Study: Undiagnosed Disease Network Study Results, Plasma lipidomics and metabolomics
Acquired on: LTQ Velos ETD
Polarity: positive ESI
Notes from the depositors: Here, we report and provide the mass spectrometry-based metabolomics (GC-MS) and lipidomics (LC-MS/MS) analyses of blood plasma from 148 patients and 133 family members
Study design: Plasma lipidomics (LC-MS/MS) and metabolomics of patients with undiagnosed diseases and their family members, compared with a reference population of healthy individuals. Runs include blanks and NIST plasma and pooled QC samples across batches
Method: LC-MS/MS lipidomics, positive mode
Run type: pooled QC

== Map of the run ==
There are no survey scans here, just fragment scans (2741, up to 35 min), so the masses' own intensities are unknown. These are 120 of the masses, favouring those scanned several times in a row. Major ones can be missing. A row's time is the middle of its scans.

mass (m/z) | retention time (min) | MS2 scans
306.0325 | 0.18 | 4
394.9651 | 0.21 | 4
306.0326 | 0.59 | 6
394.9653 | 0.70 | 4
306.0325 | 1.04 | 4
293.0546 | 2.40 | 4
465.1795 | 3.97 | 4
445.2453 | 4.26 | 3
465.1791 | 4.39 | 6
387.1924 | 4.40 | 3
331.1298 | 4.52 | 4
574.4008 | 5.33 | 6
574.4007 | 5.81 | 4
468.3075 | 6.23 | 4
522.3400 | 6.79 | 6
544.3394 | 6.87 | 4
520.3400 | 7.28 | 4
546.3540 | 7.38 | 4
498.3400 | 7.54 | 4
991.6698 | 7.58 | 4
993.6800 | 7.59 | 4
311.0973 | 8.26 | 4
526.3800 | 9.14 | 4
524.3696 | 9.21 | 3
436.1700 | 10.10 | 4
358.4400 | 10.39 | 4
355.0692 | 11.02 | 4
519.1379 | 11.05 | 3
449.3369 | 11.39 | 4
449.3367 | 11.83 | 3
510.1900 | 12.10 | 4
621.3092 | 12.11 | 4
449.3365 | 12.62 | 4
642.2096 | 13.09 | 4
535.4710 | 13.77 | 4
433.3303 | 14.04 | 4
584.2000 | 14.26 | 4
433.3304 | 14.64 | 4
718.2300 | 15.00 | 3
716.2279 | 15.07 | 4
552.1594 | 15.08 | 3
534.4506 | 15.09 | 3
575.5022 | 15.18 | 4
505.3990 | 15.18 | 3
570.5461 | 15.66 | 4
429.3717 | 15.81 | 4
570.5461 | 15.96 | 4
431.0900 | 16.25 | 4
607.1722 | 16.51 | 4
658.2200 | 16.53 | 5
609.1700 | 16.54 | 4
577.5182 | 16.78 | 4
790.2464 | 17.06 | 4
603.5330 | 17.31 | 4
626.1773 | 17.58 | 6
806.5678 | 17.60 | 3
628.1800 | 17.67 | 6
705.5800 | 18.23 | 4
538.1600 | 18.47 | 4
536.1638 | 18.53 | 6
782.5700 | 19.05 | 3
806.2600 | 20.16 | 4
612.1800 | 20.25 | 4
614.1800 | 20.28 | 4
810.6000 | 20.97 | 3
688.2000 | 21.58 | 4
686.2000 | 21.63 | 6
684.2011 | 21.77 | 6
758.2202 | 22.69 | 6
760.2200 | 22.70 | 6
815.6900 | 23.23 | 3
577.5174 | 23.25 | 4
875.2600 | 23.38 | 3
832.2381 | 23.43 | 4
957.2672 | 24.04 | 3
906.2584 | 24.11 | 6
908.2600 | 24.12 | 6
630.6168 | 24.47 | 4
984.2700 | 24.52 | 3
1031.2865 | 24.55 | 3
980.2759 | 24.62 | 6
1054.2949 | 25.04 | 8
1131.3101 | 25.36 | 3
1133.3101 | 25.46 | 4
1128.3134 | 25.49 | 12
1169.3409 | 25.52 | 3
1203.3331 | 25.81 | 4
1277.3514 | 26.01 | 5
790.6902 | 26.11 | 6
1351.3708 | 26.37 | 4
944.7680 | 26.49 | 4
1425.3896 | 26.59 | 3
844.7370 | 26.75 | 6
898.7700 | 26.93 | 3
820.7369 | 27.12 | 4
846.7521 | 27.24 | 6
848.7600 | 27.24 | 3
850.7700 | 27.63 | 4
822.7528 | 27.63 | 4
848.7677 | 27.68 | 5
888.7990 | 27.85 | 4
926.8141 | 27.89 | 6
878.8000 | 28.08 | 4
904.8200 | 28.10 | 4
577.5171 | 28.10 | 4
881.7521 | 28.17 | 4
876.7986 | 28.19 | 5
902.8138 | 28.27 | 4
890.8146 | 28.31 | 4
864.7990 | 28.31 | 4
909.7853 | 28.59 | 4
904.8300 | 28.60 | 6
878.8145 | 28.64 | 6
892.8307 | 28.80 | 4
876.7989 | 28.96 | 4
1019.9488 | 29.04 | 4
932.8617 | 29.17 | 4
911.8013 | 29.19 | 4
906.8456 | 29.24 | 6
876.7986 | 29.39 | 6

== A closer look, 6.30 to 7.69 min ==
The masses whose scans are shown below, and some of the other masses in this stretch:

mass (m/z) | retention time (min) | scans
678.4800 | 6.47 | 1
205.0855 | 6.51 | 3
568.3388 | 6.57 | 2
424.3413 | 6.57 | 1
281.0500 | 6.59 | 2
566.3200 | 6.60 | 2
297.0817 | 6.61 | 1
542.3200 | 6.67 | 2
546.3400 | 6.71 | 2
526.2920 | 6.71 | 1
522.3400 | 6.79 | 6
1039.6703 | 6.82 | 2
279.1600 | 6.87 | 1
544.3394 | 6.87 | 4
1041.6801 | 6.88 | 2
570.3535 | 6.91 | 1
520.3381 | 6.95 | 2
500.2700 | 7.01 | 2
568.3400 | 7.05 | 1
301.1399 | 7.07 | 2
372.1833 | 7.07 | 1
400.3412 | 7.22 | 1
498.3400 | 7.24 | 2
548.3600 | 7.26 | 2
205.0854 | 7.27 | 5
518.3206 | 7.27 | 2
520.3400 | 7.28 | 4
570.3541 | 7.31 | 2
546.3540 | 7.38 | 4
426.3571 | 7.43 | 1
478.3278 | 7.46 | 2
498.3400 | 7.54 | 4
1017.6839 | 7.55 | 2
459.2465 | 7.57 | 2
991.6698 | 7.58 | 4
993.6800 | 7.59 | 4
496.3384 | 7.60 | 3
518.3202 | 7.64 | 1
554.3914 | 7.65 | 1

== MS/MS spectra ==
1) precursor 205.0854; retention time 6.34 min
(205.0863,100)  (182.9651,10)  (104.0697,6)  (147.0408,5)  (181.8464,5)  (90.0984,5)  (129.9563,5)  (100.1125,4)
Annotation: Best ion formula, uncertain: C12H13O3+. This scan alone may not settle the call.

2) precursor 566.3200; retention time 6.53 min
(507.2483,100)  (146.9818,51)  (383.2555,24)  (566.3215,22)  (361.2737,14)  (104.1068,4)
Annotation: Probably LPC 20:4, C28H50NO7P, as [M+Na]+. (p = 0.85).
Peaks:
- m/z 566.3215 C28H50NNaO7P+ (precursor)
- m/z 507.2483 C25H41NaO7P+ loss of C3H9N
- m/z 361.2737 C23H37O3+
- m/z 146.9818 C2H5NaO4P+
- m/z 104.1068 C5H14NO+

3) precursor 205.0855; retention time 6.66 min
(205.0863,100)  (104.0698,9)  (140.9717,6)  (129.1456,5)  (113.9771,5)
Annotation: The ion is C12H13O3+. This scan alone may not settle the call.

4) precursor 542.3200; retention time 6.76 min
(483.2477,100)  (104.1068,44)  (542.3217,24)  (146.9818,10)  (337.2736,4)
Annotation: Likely formula C26H50NO7P ([M+Na]+, ion C26H50NNaO7P+). (p = 0.99). Likely class: Glycerophospholipids.
Peaks:
- m/z 542.3217 C26H50NNaO7P+ (precursor)
- m/z 483.2477 C23H41NaO7P+ loss of C3H9N
- m/z 337.2736 C21H37O3+
- m/z 146.9818 C2H5NaO4P+
- m/z 104.1068 C5H14NO+

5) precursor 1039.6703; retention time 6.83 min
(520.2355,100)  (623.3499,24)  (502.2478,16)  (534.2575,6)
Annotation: Best ion formula, uncertain: C52H101N2O14P2+. This scan alone may not settle the call. Much of the strong signal is not assigned to this ion.

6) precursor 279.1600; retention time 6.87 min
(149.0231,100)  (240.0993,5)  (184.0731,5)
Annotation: [M+H]+ of C16H22O4; a weak lead is Dibutyl phthalate, CCCCOC(=O)c1ccccc1C(=O)OCCCC or something close to it. (p = 0.51). Likely class: Benzene and substituted derivatives.
Peaks:
- m/z 149.0231 C8H5O3+

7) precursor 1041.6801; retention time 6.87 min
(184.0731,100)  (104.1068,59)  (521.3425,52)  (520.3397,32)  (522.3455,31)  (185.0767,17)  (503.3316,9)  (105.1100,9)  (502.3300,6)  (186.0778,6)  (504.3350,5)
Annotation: Best ion formula, uncertain: C52H101N2O14P2+. What was isolated is the M+2 isotope of that ion. (p = 0.53)

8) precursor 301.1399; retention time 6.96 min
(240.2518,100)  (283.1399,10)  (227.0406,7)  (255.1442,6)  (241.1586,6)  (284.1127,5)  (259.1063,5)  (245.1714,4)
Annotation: The ion is C16H22NaO4+. This ion alone may not settle the call. Much of the strong signal is not assigned to this ion.

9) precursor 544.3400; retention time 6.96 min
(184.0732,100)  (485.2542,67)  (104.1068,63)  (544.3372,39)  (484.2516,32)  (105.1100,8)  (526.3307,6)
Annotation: Probably LPC 20:4, C28H50NO7P, as [M+H]+. (p = 0.75).
Peaks:
- m/z 544.3372 C28H51NO7P+ (precursor)
- m/z 526.3307 C28H49NO6P+ loss of H2O
- m/z 184.0732 C5H15NO4P+
- m/z 104.1068 C5H14NO+

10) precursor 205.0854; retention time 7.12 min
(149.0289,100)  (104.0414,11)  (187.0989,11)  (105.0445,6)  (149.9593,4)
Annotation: Best ion formula, uncertain: C12H13O3+. This scan alone may not settle the call. Much of the strong signal is not assigned to this ion.

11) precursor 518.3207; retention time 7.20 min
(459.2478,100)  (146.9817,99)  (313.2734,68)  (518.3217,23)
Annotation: A weak lead: LPC 16:0, C24H50NO7P, [M+Na]+. (p = 0.64).
Peaks:
- m/z 518.3217 C24H50NNaO7P+ (precursor)
- m/z 459.2478 C21H41NaO7P+ loss of C3H9N
- m/z 313.2734 C19H37O3+
- m/z 146.9817 C2H5NaO4P+

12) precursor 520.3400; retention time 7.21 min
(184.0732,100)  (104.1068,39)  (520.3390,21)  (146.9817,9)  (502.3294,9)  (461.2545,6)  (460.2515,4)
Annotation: Likely formula C26H50NO7P ([M+H]+, ion C26H51NO7P+). (p = 0.95). Likely class: Glycerophospholipids.
Peaks:
- m/z 520.3390 C26H51NO7P+ (precursor)
- m/z 502.3294 C26H49NO6P+ loss of H2O
- m/z 184.0732 C5H15NO4P+
- m/z 104.1068 C5H14NO+

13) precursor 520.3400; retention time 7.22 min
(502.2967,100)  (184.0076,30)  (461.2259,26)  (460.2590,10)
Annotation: Best ion formula, uncertain: C26H51NO7P+. This scan alone may not settle the call. Much of the strong signal is not assigned to this ion.

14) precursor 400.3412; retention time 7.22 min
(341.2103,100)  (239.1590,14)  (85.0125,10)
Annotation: The ion is C23H46NO4+. This scan alone may not settle the call. Much of the strong signal is not assigned to this ion.

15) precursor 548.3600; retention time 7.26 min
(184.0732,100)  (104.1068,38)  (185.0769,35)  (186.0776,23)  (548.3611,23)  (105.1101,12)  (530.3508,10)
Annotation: A weak lead: LPC 20:3, C28H52NO7P, [M+H]+. What was isolated is the M+2 isotope of that ion. (p = 0.57)

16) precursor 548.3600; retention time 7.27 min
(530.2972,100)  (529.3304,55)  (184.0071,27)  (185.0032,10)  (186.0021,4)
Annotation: Best ion formula, uncertain: C28H53NO7P+. What was isolated is the M+2 isotope of that ion.

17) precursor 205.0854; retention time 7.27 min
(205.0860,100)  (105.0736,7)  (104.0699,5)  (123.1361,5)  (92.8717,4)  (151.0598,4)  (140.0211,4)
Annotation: Best ion formula, uncertain: C12H13O3+. This scan alone may not settle the call.

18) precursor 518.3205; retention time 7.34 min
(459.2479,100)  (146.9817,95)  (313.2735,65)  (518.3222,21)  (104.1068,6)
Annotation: A weak lead: LPC 16:0, C24H50NO7P, [M+Na]+. (p = 0.64).
Peaks:
- m/z 518.3222 C24H50NNaO7P+ (precursor)
- m/z 459.2479 C21H41NaO7P+ loss of C3H9N
- m/z 313.2735 C19H37O3+
- m/z 146.9817 C2H5NaO4P+
- m/z 104.1068 C5H14NO+

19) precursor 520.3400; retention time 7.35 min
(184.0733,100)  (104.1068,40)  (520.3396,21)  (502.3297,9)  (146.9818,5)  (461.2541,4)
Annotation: Likely formula C26H50NO7P ([M+H]+, ion C26H51NO7P+). (p = 0.96). Likely class: Glycerophospholipids.
Peaks:
- m/z 520.3396 C26H51NO7P+ (precursor)
- m/z 502.3297 C26H49NO6P+ loss of H2O
- m/z 184.0733 C5H15NO4P+
- m/z 104.1068 C5H14NO+

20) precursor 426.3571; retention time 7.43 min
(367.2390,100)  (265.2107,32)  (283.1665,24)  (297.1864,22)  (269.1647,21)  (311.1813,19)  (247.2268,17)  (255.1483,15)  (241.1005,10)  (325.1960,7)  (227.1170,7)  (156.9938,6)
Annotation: The ion is C25H48NO4+. This scan alone may not settle the call. Much of the strong signal is not assigned to this ion.

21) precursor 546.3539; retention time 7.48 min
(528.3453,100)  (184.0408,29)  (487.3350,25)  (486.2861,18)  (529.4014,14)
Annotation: A weak lead: LPC 20:3, C28H52NO7P, [M+H]+. This scan alone may not settle the call. (p = 0.68).
Peaks:
- m/z 528.3453 C28H51NO6P+ loss of H2O

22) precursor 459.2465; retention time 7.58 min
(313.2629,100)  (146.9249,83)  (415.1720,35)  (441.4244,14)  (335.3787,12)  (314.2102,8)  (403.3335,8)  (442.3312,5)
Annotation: Best ion formula, uncertain: C21H41NaO7P+. This scan alone may not settle the call.

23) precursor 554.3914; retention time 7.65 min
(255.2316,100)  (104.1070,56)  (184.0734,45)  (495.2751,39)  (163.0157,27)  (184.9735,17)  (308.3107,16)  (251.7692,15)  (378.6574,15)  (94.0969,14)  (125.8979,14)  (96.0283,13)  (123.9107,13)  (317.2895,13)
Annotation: Best ion formula, uncertain: C26H57N3O7P+. This scan alone may not settle the call. (p = 0.71).
Peaks:
- m/z 255.2316 C16H31O2+
- m/z 184.0734 C5H15NO4P+
- m/z 163.0157 C5H8O4P+
- m/z 104.1070 C5H14NO+
- m/z 96.0283 CH6NO4+

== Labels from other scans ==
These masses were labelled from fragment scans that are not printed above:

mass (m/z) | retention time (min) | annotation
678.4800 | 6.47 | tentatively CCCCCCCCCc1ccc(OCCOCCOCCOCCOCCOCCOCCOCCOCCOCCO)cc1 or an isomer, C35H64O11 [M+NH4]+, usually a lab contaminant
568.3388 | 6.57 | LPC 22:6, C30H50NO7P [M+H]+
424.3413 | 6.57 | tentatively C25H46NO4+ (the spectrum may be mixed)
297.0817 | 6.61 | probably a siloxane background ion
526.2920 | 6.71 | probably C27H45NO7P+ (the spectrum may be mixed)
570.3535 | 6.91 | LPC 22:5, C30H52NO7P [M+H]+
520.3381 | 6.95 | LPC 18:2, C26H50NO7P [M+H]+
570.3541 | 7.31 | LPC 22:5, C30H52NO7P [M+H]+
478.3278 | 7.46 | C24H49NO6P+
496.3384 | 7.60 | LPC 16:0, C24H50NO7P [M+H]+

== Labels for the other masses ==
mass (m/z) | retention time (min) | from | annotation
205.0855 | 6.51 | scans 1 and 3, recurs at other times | tentatively C12H13O3+ (perhaps background, or a peak's tail)
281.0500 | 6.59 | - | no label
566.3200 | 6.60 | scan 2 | likely LPC 20:4, C28H50NO7P [M+Na]+
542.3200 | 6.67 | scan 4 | probably C26H50NO7P [M+Na]+
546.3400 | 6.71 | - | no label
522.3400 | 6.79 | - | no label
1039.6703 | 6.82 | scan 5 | tentatively C52H101N2O14P2+ (the spectrum may be mixed)
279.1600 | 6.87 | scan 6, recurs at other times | tentatively Dibutyl phthalate or an isomer, C16H22O4 [M+H]+, usually a lab contaminant (perhaps background, or a peak's tail)
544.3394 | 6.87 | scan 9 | likely LPC 20:4, C28H50NO7P [M+H]+
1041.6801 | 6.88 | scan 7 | perhaps an isotope peak of C52H101N2O14P2+
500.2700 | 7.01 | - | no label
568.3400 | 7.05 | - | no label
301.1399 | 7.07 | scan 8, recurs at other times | probably C16H22NaO4+ (the spectrum may be mixed) (perhaps background, or a peak's tail)
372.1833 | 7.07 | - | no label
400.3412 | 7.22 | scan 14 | probably C23H46NO4+ (the spectrum may be mixed)
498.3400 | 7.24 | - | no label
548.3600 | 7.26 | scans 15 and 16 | perhaps an isotope peak of C28H53NO7P+
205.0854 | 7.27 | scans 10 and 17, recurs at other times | tentatively C12H13O3+ (the spectrum may be mixed) (perhaps background, or a peak's tail)
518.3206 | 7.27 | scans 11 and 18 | tentatively LPC 16:0, C24H50NO7P [M+Na]+
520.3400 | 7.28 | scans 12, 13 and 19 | probably C26H50NO7P [M+H]+
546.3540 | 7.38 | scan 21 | tentatively LPC 20:3, C28H52NO7P [M+H]+
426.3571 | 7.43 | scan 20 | probably C25H48NO4+ (the spectrum may be mixed)
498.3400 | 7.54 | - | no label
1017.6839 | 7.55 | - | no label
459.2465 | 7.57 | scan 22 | tentatively C21H41NaO7P+
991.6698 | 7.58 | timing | probably [2M+H]+ of the molecule that gives 496.3384 (LPC 16:0)
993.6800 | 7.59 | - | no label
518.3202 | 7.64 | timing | probably [M+Na]+ of the molecule that gives 496.3384 (LPC 16:0)
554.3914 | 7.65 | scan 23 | tentatively C26H57N3O7P+

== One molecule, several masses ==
- At 7.60 min, 3 masses probably come from one molecule, LPC 16:0 (C24H50NO7P): 496.3384 [M+H]+, 518.3202 [M+Na]+ and 991.6698 [2M+H]+.